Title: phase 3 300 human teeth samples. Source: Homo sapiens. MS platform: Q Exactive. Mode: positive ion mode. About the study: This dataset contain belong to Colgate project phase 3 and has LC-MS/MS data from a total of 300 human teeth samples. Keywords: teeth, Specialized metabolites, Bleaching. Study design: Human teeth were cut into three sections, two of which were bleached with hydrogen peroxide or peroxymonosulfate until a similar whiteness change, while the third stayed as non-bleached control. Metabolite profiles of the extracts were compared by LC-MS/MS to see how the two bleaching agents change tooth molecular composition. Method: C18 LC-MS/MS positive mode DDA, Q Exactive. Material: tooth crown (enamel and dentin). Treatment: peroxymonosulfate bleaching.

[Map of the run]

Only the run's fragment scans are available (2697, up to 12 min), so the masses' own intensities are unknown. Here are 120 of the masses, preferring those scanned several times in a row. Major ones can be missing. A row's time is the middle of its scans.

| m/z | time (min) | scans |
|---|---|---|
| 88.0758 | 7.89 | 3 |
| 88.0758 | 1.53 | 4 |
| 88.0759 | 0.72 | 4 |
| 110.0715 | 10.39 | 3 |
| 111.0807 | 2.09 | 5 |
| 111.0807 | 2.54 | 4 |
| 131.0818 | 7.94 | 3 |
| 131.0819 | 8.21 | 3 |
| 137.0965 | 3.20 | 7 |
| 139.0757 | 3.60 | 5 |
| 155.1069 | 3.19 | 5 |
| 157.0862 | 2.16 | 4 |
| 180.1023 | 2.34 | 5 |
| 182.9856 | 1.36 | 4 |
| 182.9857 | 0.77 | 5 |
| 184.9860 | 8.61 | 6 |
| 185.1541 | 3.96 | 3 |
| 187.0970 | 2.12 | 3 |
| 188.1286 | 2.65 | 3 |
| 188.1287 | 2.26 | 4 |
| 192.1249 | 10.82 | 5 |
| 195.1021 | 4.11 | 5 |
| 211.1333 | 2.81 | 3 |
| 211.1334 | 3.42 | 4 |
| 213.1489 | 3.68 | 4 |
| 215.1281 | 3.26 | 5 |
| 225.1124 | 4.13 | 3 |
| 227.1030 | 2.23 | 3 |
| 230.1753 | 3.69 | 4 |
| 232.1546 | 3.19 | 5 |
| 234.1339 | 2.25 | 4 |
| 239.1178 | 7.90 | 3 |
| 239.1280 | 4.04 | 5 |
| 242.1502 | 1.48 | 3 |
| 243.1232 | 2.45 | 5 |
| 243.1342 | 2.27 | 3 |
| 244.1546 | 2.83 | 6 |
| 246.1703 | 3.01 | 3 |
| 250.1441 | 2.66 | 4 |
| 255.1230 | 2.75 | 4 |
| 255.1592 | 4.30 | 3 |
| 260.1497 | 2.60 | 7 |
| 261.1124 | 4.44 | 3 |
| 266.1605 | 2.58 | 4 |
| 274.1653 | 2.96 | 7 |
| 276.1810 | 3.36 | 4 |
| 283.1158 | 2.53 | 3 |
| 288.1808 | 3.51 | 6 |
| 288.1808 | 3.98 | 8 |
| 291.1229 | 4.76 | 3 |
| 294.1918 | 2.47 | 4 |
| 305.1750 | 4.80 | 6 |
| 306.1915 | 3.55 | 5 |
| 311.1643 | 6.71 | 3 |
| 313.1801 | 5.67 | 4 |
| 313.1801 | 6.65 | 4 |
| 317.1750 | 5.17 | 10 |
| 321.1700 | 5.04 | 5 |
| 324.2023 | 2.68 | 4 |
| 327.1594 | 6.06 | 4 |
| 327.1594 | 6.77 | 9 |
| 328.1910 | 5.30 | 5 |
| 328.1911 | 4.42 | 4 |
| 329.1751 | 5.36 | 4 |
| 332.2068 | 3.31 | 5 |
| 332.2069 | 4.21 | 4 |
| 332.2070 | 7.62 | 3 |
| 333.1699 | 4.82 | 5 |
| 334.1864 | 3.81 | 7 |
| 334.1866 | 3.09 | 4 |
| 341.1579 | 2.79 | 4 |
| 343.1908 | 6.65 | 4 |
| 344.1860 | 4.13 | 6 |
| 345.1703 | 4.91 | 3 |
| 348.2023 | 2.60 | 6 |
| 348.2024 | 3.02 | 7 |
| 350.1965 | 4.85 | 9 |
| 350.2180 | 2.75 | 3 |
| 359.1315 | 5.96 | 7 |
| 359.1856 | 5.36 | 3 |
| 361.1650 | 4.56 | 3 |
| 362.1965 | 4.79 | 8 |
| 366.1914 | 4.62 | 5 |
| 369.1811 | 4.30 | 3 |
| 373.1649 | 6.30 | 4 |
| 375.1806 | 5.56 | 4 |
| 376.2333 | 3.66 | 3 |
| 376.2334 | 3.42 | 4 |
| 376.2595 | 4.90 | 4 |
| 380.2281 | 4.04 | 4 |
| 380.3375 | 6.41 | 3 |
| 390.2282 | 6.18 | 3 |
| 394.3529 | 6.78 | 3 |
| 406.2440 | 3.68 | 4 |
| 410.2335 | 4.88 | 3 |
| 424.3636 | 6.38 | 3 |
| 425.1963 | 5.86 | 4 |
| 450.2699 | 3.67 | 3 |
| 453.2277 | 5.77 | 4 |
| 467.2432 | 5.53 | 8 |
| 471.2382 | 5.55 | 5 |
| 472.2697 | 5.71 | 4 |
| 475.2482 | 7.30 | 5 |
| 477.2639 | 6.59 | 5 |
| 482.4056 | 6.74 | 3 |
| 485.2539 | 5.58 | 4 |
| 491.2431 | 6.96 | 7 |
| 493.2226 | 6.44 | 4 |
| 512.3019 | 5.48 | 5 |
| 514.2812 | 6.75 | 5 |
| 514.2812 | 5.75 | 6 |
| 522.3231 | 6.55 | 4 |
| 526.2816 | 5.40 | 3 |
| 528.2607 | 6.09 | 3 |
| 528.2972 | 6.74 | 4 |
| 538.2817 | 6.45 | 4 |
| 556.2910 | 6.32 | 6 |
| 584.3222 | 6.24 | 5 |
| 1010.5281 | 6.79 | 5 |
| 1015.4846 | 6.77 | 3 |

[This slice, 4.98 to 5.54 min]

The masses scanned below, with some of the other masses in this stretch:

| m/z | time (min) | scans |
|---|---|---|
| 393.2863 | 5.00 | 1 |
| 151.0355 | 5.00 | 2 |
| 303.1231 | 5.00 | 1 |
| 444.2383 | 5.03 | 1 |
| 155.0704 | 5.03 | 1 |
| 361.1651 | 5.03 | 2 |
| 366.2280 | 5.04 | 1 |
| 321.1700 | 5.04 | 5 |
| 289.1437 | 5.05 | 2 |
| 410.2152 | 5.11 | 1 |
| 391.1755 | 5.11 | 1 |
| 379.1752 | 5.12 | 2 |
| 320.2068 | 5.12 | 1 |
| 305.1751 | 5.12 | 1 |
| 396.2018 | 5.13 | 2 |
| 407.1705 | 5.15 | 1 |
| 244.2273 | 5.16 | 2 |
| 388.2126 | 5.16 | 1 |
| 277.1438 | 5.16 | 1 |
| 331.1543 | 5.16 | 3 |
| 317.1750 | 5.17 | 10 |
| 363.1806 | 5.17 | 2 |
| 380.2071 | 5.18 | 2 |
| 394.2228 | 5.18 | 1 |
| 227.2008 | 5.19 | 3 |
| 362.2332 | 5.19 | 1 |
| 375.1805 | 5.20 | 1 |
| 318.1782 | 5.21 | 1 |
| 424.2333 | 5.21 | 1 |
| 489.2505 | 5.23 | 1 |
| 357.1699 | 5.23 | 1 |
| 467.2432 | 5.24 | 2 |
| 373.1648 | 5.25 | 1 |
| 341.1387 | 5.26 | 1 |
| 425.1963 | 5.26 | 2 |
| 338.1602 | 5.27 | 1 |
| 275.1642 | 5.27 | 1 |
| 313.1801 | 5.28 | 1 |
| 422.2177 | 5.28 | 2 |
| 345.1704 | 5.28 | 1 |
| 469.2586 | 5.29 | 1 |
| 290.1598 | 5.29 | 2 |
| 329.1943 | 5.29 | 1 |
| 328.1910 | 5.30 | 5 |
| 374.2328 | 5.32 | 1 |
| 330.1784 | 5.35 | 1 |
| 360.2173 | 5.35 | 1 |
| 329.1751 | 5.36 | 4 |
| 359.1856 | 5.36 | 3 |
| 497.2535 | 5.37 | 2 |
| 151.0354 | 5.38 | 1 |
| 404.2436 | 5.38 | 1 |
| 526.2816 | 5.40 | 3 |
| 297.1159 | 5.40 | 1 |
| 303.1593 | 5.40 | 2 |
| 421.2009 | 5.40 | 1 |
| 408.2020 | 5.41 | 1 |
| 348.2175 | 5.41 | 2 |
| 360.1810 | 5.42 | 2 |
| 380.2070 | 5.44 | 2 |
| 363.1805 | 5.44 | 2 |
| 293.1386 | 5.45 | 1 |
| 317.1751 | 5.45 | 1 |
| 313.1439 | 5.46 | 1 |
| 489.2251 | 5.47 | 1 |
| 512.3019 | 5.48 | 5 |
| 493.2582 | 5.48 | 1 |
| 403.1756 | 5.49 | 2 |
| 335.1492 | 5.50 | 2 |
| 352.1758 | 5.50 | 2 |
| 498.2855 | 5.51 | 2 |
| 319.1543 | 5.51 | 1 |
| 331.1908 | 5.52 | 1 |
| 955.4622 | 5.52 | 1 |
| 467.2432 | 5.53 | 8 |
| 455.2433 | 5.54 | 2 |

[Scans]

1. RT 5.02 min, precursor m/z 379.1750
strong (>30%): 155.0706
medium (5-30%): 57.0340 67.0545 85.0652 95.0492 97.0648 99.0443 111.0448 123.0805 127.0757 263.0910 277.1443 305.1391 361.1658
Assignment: Ion C20H27O7+, likely [M+H]+ of C20H26O7; structure open. Confidence 0.89.
Peaks:
57.0340 C3H5O+
67.0545 C5H7+
85.0652 C5H9O+
95.0492 C6H7O+
97.0648 C6H9O+
99.0443 C5H7O2+
111.0448 C6H7O2+
127.0757 C7H11O2+
155.0706 C8H11O3+
263.0910 C14H15O5+
277.1443 C16H21O4+
305.1391 C17H21O5+
361.1658 C20H25O6+

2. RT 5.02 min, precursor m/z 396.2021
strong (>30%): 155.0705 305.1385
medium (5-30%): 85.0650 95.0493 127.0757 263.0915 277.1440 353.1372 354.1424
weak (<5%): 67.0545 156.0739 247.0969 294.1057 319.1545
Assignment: Best ion formula, uncertain: C20H30NO7+. This ion alone may not settle the call. Confidence 0.59.
Peaks:
85.0650 C5H9O+
95.0493 C6H7O+
127.0757 C7H11O2+
155.0705 C8H11O3+
247.0969 C14H15O4+
263.0915 C14H15O5+
277.1440 C16H21O4+
305.1385 C17H21O5+

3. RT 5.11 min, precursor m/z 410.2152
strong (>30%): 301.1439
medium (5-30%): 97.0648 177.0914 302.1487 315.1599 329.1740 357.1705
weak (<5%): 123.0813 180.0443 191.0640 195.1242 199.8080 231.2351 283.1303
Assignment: By mass alone: 97.0648 C6H9O+. Candidate ion formulas, none certain: C19H33NNaO7+, score 0.40.

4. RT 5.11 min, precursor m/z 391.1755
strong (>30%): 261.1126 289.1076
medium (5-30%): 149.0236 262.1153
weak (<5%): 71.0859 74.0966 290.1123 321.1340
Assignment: Ion C21H27O7+, likely [M+H]+ of C21H26O7; structure open. Confidence 0.94.
Peaks:
149.0236 C8H5O3+
261.1126 C15H17O4+
289.1076 C16H17O5+

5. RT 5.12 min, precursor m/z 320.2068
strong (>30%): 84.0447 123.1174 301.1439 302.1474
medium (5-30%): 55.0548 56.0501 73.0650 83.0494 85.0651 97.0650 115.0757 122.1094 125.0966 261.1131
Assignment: The ion is C15H30NO6+. Confidence 0.94.
Peaks:
55.0548 C4H7+
73.0650 C4H9O+
83.0494 C5H7O+
85.0651 C5H9O+
97.0650 C6H9O+
115.0757 C6H11O2+
123.1174 C9H15+
125.0966 C8H13O+

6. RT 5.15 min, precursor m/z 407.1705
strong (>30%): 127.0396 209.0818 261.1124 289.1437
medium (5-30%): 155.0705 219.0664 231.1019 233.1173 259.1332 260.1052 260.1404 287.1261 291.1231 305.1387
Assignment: The ion is C21H27O8+. Confidence 0.93.
Peaks:
127.0396 C6H7O3+
155.0705 C8H11O3+
209.0818 C11H13O4+
219.0664 C12H11O4+
231.1019 C14H15O3+
233.1173 C14H17O3+
259.1332 C16H19O3+
260.1052 C15H16O4+•
260.1404 C16H20O3+•
261.1124 C15H17O4+
289.1437 C17H21O4+
291.1231 C16H19O5+
305.1387 C17H21O5+

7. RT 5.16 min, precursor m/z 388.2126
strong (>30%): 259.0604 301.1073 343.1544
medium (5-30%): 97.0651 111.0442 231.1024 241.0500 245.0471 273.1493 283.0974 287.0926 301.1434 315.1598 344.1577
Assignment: Best ion formula, uncertain: C22H30NO5+. Confidence 0.85.
Peaks:
97.0651 C6H9O+
111.0442 C6H7O2+
231.1024 C14H15O3+
259.0604 C14H11O5+
273.1493 C17H21O3+
287.0926 C16H15O5+
301.1073 C17H17O5+
301.1434 C18H21O4+
315.1598 C19H23O4+
343.1544 C20H23O5+

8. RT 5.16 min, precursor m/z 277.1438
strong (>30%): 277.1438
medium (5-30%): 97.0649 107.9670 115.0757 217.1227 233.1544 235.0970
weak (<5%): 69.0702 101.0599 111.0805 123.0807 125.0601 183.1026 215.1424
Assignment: The ion is C16H21O4+. Confidence 0.95.
Peaks:
69.0702 C5H9+
97.0649 C6H9O+
101.0599 C5H9O2+
111.0805 C7H11O+
115.0757 C6H11O2+
125.0601 C7H9O2+
183.1026 C10H15O3+
217.1227 C14H17O2+
233.1544 C15H21O2+
235.0970 C13H15O4+
277.1438 C16H21O4+ precursor

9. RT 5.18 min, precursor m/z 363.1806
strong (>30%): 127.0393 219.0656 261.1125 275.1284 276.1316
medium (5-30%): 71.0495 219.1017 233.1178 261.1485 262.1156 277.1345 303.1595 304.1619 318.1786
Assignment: Ion C20H27O6+, likely [M+H]+ of C20H26O6; structure open. Confidence 0.96.
Peaks:
71.0495 C4H7O+
127.0393 C6H7O3+
219.0656 C12H11O4+
219.1017 C13H15O3+
233.1178 C14H17O3+
261.1125 C15H17O4+
261.1485 C16H21O3+
275.1284 C16H19O4+
303.1595 C18H23O4+

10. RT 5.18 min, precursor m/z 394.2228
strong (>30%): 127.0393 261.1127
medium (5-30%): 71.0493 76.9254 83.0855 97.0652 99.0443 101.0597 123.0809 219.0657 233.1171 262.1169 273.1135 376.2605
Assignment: Ion C21H32NO6+, likely [M+NH4]+ of C21H28O6; structure open. Confidence 0.86.
Peaks:
71.0493 C4H7O+
83.0855 C6H11+
97.0652 C6H9O+
99.0443 C5H7O2+
101.0597 C5H9O2+
127.0393 C6H7O3+
219.0657 C12H11O4+
233.1171 C14H17O3+
261.1127 C15H17O4+

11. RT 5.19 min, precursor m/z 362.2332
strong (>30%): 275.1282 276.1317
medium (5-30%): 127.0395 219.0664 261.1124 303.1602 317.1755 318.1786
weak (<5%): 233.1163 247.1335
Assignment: Precursor loses C2H7N to 317.1755. By mass alone: 127.0395 C6H7O3+.

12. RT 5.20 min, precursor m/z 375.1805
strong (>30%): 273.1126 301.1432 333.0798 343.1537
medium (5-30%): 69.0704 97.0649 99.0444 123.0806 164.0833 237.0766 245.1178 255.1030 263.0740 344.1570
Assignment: Ion C21H27O6+, likely [M+H]+ of C21H26O6; structure open. Confidence 0.87.
Structure candidates for C21H26O6 [M+H]+, most likely first:
C=C(C)C1CC(=O)C2=C(C(=O)C(=O)C(C(C)C)=C2O)C1(C)CCC(=O)OC: 0.08
COC(=O)CC(C)c1c2c(c(O)c3c1OC(C)C(C)C3=O)C=CC(C)(C)O2: 0.06
none of these: 0.86
Peaks:
69.0704 C5H9+
97.0649 C6H9O+
99.0444 C5H7O2+
164.0833 C10H12O2+•
237.0766 C12H13O5+
245.1178 C15H17O3+
255.1030 C16H15O3+
273.1126 C16H17O4+
301.1432 C18H21O4+
343.1537 C20H23O5+

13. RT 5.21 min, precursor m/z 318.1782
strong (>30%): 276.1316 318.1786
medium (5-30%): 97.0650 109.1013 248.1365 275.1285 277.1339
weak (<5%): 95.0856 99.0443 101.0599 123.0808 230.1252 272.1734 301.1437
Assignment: The ion is C19H25O4+. What was isolated is the M+1 isotope of that ion.

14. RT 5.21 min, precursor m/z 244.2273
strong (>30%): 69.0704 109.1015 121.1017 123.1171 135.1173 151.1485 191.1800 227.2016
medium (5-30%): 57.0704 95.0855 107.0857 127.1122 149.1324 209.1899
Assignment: The ion is C14H30NO2+. Confidence 1.00.
Peaks:
57.0704 C4H9+
69.0704 C5H9+
95.0855 C7H11+
107.0857 C8H11+
109.1015 C8H13+
121.1017 C9H13+
123.1171 C9H15+
127.1122 C8H15O+
149.1324 C11H17+
151.1485 C11H19+
191.1800 C14H23+
209.1899 C14H25O+
227.2016 C14H27O2+

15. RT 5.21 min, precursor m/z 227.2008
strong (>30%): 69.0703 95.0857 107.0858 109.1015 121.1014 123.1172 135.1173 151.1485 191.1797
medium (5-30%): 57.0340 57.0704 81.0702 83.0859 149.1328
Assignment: The ion is C14H27O2+. Confidence 1.00.
Peaks:
57.0340 C3H5O+
57.0704 C4H9+
69.0703 C5H9+
81.0702 C6H9+
83.0859 C6H11+
95.0857 C7H11+
107.0858 C8H11+
109.1015 C8H13+
121.1014 C9H13+
123.1172 C9H15+
149.1328 C11H17+
151.1485 C11H19+
191.1797 C14H23+

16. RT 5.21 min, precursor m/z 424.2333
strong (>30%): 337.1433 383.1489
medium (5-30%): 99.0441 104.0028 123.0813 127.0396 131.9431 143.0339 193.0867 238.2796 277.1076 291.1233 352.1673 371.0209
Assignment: Best ion formula, uncertain: C22H34NO7+. A better scan would help confirm this. Much of the strong signal is not assigned to this ion.

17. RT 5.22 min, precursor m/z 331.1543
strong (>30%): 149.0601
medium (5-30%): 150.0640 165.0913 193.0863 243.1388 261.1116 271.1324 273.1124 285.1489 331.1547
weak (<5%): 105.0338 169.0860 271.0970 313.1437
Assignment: The ion is C19H23O5+. Confidence 0.99.
Peaks:
105.0338 C7H5O+
149.0601 C9H9O2+
165.0913 C10H13O2+
169.0860 C9H13O3+
193.0863 C11H13O3+
243.1388 C16H19O2+
271.0970 C16H15O4+
271.1324 C17H19O3+
273.1124 C16H17O4+
285.1489 C18H21O3+
313.1437 C19H21O4+
331.1547 C19H23O5+ precursor

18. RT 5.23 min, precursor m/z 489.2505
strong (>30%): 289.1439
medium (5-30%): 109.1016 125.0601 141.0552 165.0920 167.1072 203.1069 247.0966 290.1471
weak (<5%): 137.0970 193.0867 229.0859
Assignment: By mass alone: 165.0920 C10H13O2+, 141.0552 C7H9O3+, 125.0601 C7H9O2+, 109.1016 C8H13+.

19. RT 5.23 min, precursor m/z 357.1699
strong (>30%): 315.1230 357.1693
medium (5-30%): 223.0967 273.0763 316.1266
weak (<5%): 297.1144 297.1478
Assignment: Best ion formula, uncertain: C21H25O5+. Confidence 0.74.
Peaks:
223.0967 C12H15O4+
273.0763 C15H13O5+
315.1230 C18H19O5+
357.1693 C21H25O5+ precursor

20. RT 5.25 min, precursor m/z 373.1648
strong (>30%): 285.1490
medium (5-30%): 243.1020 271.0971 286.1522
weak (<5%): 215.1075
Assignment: Best ion formula, uncertain: C21H25O6+. Confidence 0.81.
Peaks:
215.1075 C14H15O2+
243.1020 C15H15O3+
271.0971 C16H15O4+
285.1490 C18H21O3+

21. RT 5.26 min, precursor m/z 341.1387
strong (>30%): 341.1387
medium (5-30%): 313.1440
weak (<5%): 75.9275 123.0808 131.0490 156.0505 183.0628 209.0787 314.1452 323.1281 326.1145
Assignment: The ion is C20H21O5+. Confidence 0.98.
Peaks:
131.0490 C9H7O+
313.1440 C19H21O4+
323.1281 C20H19O4+
326.1145 C19H18O5+•
341.1387 C20H21O5+ precursor

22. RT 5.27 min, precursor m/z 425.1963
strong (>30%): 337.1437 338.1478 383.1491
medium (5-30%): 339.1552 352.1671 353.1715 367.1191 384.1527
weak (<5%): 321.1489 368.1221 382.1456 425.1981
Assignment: Best ion formula, uncertain: C25H29O6+. Confidence 0.62.
Peaks:
337.1437 C21H21O4+
352.1671 C22H24O4+•
367.1191 C21H19O6+
383.1491 C22H23O6+
425.1981 C25H29O6+ precursor

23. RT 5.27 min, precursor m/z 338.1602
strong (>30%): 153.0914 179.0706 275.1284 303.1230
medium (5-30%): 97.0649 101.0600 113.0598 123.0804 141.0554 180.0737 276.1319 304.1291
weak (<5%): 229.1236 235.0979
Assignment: Ion C17H24NO6+, likely [M+NH4]+ of C17H20O6; structure open. Confidence 0.99.
Peaks:
97.0649 C6H9O+
101.0600 C5H9O2+
113.0598 C6H9O2+
141.0554 C7H9O3+
153.0914 C9H13O2+
179.0706 C10H11O3+
229.1236 C15H17O2+
235.0979 C13H15O4+
275.1284 C16H19O4+
303.1230 C17H19O5+

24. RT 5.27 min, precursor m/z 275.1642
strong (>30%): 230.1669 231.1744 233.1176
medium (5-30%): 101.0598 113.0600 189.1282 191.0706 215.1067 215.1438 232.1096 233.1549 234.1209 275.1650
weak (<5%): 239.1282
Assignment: The ion is C17H23O3+. Confidence 0.93.
Peaks:
101.0598 C5H9O2+
113.0600 C6H9O2+
189.1282 C13H17O+
191.0706 C11H11O3+
215.1067 C14H15O2+
215.1438 C15H19O+
230.1669 C16H22O+•
231.1744 C16H23O+
232.1096 C14H16O3+•
233.1176 C14H17O3+
233.1549 C15H21O2+
275.1650 C17H23O3+ precursor

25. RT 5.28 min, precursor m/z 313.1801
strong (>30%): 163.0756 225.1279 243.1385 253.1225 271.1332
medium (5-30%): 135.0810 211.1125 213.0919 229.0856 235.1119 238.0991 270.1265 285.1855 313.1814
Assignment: The ion is C20H25O3+. Confidence 1.00. Likely class: Prenol lipids.
Peaks:
135.0810 C9H11O+
163.0756 C10H11O2+
211.1125 C15H15O+
213.0919 C14H13O2+
225.1279 C16H17O+
229.0856 C14H13O3+
235.1119 C17H15O+
238.0991 C16H14O2+•
243.1385 C16H19O2+
253.1225 C17H17O2+
271.1332 C17H19O3+
285.1855 C19H25O2+
313.1814 C20H25O3+ precursor

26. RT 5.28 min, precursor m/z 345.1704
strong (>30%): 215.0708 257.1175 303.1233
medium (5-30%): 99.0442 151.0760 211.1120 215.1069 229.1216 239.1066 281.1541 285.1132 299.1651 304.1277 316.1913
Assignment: The ion is C20H25O5+. Confidence 1.00.
Peaks:
99.0442 C5H7O2+
151.0760 C9H11O2+
211.1120 C15H15O+
215.0708 C13H11O3+
215.1069 C14H15O2+
239.1066 C16H15O2+
257.1175 C16H17O3+
281.1541 C19H21O2+
285.1132 C17H17O4+
299.1651 C19H23O3+
303.1233 C17H19O5+

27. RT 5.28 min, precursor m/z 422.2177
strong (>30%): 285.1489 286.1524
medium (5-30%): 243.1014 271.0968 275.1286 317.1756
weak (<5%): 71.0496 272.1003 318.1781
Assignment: Best ion formula, uncertain: C22H32NO7+. Confidence 0.54.
Peaks:
243.1014 C15H15O3+
275.1286 C16H19O4+
285.1489 C18H21O3+
317.1756 C19H25O4+

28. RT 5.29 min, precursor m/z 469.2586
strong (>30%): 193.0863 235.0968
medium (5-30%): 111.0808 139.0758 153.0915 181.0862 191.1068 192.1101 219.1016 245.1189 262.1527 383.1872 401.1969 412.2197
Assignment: Best ion formula, uncertain: C28H37O6+. Confidence 0.63.
Peaks:
111.0808 C7H11O+
139.0758 C8H11O2+
153.0915 C9H13O2+
181.0862 C10H13O3+
191.1068 C12H15O2+
193.0863 C11H13O3+
219.1016 C13H15O3+
235.0968 C13H15O4+
245.1189 C15H17O3+
383.1872 C23H27O5+
401.1969 C23H29O6+

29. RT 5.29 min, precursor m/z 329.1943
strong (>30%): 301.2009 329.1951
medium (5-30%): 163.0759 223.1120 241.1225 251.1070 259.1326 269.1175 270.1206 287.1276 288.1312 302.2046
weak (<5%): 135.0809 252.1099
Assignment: The ion is C20H26NO3+. What was isolated is the M+1 isotope of that ion.

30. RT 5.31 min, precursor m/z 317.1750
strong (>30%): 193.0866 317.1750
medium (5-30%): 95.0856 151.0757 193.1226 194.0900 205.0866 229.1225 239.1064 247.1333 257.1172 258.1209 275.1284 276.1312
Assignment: Ion C19H25O4+, likely [M+H]+ of C19H24O4; structure open. Confidence 0.96.
Peaks:
95.0856 C7H11+
151.0757 C9H11O2+
193.0866 C11H13O3+
193.1226 C12H17O2+
205.0866 C12H13O3+
229.1225 C15H17O2+
239.1064 C16H15O2+
247.1333 C15H19O3+
257.1172 C16H17O3+
275.1284 C16H19O4+
317.1750 C19H25O4+ precursor

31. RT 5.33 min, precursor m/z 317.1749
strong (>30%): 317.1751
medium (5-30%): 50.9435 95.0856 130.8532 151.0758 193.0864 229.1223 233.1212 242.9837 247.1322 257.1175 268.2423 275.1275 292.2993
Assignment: Best ion formula, uncertain: C19H25O4+. Confidence 0.68.
Peaks:
95.0856 C7H11+
151.0758 C9H11O2+
193.0864 C11H13O3+
229.1223 C15H17O2+
257.1175 C16H17O3+
275.1275 C16H19O4+
317.1751 C19H25O4+ precursor

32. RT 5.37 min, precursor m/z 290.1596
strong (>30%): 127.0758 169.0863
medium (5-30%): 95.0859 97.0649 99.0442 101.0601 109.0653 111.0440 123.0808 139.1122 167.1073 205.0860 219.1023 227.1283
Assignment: Ion C13H24NO6+, likely [M+NH4]+ of C13H20O6; structure open. Confidence 0.88.
Structure candidates for C13H20O6 [M+NH4]+, most likely first:
6,8-dioxotridecanedioic acid, O=C(O)CCCCC(=O)CC(=O)CCCCC(=O)O: 0.05
CCC1CC(=O)OC(C)CC(=O)OC(C)CC(=O)O1: 0.03
CC(C)(CC(=O)CC(=O)CC(C)(C)C(=O)O)C(=O)O (in silico): 0.03
none of these: 0.89
Peaks:
95.0859 C7H11+
97.0649 C6H9O+
99.0442 C5H7O2+
101.0601 C5H9O2+
109.0653 C7H9O+
111.0440 C6H7O2+
127.0758 C7H11O2+
139.1122 C9H15O+
167.1073 C10H15O2+
169.0863 C9H13O3+
205.0860 C12H13O3+
219.1023 C13H15O3+
227.1283 C12H19O4+

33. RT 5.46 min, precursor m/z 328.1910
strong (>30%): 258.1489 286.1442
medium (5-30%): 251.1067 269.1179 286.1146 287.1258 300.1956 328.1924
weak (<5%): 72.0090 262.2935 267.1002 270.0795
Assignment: The ion is C20H26NO3+. Confidence 0.96.
Peaks:
251.1067 C17H15O2+
258.1489 C16H20NO2+
269.1179 C17H17O3+
286.1442 C17H20NO3+
300.1956 C19H26NO2+
328.1924 C20H26NO3+ precursor

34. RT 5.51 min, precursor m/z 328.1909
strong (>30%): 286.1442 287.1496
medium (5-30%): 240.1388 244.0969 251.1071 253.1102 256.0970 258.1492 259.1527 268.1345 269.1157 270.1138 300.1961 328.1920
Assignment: The ion is C20H26NO3+. Confidence 0.96.
Peaks:
240.1388 C16H18NO+
244.0969 C14H14NO3+
251.1071 C17H15O2+
253.1102 C16H15NO2+•
256.0970 C15H14NO3+
258.1492 C16H20NO2+
268.1345 C17H18NO2+
270.1138 C16H16NO3+
286.1442 C17H20NO3+
300.1961 C19H26NO2+
328.1920 C20H26NO3+ precursor

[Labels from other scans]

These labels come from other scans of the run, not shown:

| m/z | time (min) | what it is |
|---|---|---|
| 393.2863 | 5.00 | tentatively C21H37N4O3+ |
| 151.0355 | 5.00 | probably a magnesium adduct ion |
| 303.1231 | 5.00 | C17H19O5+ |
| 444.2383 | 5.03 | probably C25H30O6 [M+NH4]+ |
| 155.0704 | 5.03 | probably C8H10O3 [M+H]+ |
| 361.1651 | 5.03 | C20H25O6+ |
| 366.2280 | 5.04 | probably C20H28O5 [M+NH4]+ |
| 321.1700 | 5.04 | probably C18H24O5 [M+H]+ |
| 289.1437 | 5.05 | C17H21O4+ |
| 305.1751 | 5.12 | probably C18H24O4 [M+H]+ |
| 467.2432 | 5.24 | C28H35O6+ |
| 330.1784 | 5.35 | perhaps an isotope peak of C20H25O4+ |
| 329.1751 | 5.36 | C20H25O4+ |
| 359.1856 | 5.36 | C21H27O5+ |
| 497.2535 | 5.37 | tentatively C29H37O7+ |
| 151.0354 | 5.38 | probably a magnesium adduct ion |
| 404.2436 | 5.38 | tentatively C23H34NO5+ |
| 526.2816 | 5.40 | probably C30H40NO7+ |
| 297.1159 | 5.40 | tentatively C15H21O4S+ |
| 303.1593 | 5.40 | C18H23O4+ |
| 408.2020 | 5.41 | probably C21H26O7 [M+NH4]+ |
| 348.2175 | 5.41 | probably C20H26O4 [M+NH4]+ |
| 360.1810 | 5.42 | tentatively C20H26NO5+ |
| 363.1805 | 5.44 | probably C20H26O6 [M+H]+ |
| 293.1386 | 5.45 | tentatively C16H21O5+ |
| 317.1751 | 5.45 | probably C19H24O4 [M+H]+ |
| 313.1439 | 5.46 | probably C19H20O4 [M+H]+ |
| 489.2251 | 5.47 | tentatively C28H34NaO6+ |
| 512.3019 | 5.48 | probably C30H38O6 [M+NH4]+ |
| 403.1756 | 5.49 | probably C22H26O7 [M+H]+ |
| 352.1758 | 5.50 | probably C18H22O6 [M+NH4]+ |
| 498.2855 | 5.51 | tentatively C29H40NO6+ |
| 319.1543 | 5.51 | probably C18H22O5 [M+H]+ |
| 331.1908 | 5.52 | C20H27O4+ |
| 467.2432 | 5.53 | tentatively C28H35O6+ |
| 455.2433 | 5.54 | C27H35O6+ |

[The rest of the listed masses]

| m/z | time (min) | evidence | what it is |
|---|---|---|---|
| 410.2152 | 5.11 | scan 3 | unlabelled |
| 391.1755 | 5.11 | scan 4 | probably C21H26O7 [M+H]+ |
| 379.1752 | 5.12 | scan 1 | probably C20H26O7 [M+H]+ |
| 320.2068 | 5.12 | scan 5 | C15H30NO6+ |
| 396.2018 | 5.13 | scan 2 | tentatively C20H30NO7+ |
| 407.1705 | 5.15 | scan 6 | C21H27O8+ |
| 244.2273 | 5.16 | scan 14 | C14H30NO2+ |
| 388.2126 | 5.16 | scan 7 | tentatively C22H30NO5+ |
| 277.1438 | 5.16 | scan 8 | C16H21O4+ |
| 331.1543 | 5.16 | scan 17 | C19H23O5+ |
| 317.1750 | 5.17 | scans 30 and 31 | probably C19H24O4 [M+H]+ |
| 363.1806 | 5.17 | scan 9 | probably C20H26O6 [M+H]+ |
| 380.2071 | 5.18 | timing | probably [M+NH4]+ of the molecule that gives 363.1806 (C20H26O6) |
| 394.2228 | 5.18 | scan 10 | probably C21H28O6 [M+NH4]+ |
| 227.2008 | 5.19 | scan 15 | C14H27O2+ |
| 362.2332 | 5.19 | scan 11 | unlabelled |
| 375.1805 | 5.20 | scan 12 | probably C21H26O6 [M+H]+ |
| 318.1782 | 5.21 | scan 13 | perhaps an isotope peak of C19H25O4+ |
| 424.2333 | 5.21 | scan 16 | tentatively C22H34NO7+ (the spectrum may be mixed) |
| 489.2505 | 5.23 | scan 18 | unlabelled |
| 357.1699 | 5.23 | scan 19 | tentatively C21H25O5+ |
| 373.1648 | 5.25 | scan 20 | tentatively C21H25O6+ |
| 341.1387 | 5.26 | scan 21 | C20H21O5+ |
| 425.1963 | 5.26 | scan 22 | tentatively C25H29O6+ |
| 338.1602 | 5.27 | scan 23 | probably C17H20O6 [M+NH4]+ |
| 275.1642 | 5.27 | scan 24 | C17H23O3+ |
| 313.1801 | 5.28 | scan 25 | C20H25O3+ |
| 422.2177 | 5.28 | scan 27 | tentatively C22H32NO7+ |
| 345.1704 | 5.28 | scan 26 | C20H25O5+ |
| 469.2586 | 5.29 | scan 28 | tentatively C28H37O6+ |
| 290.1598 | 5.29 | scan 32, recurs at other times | probably C13H20O6 [M+NH4]+ (perhaps background, or a peak's tail) |
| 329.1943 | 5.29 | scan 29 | perhaps an isotope peak of C20H26NO3+ |
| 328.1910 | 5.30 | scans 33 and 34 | C20H26NO3+ |
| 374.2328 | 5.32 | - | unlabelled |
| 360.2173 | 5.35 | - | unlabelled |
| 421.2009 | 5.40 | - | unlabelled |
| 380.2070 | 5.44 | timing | probably [M+NH4]+ of the molecule that gives 363.1805 (C20H26O6) |
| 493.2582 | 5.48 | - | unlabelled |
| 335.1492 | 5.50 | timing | probably [M+H]+ of the molecule that gives 352.1758 (C18H22O6) |
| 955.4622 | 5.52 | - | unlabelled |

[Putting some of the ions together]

- At 5.17 min, 2 masses probably come from one molecule, C20H26O6: 363.1806 [M+H]+ and 380.2071 [M+NH4]+.
- At 5.44 min, 2 masses probably come from one molecule, C20H26O6: 363.1805 [M+H]+ and 380.2070 [M+NH4]+.
- At 5.50 min, 2 masses probably come from one molecule, C18H22O6: 352.1758 [M+NH4]+ and 335.1492 [M+H]+.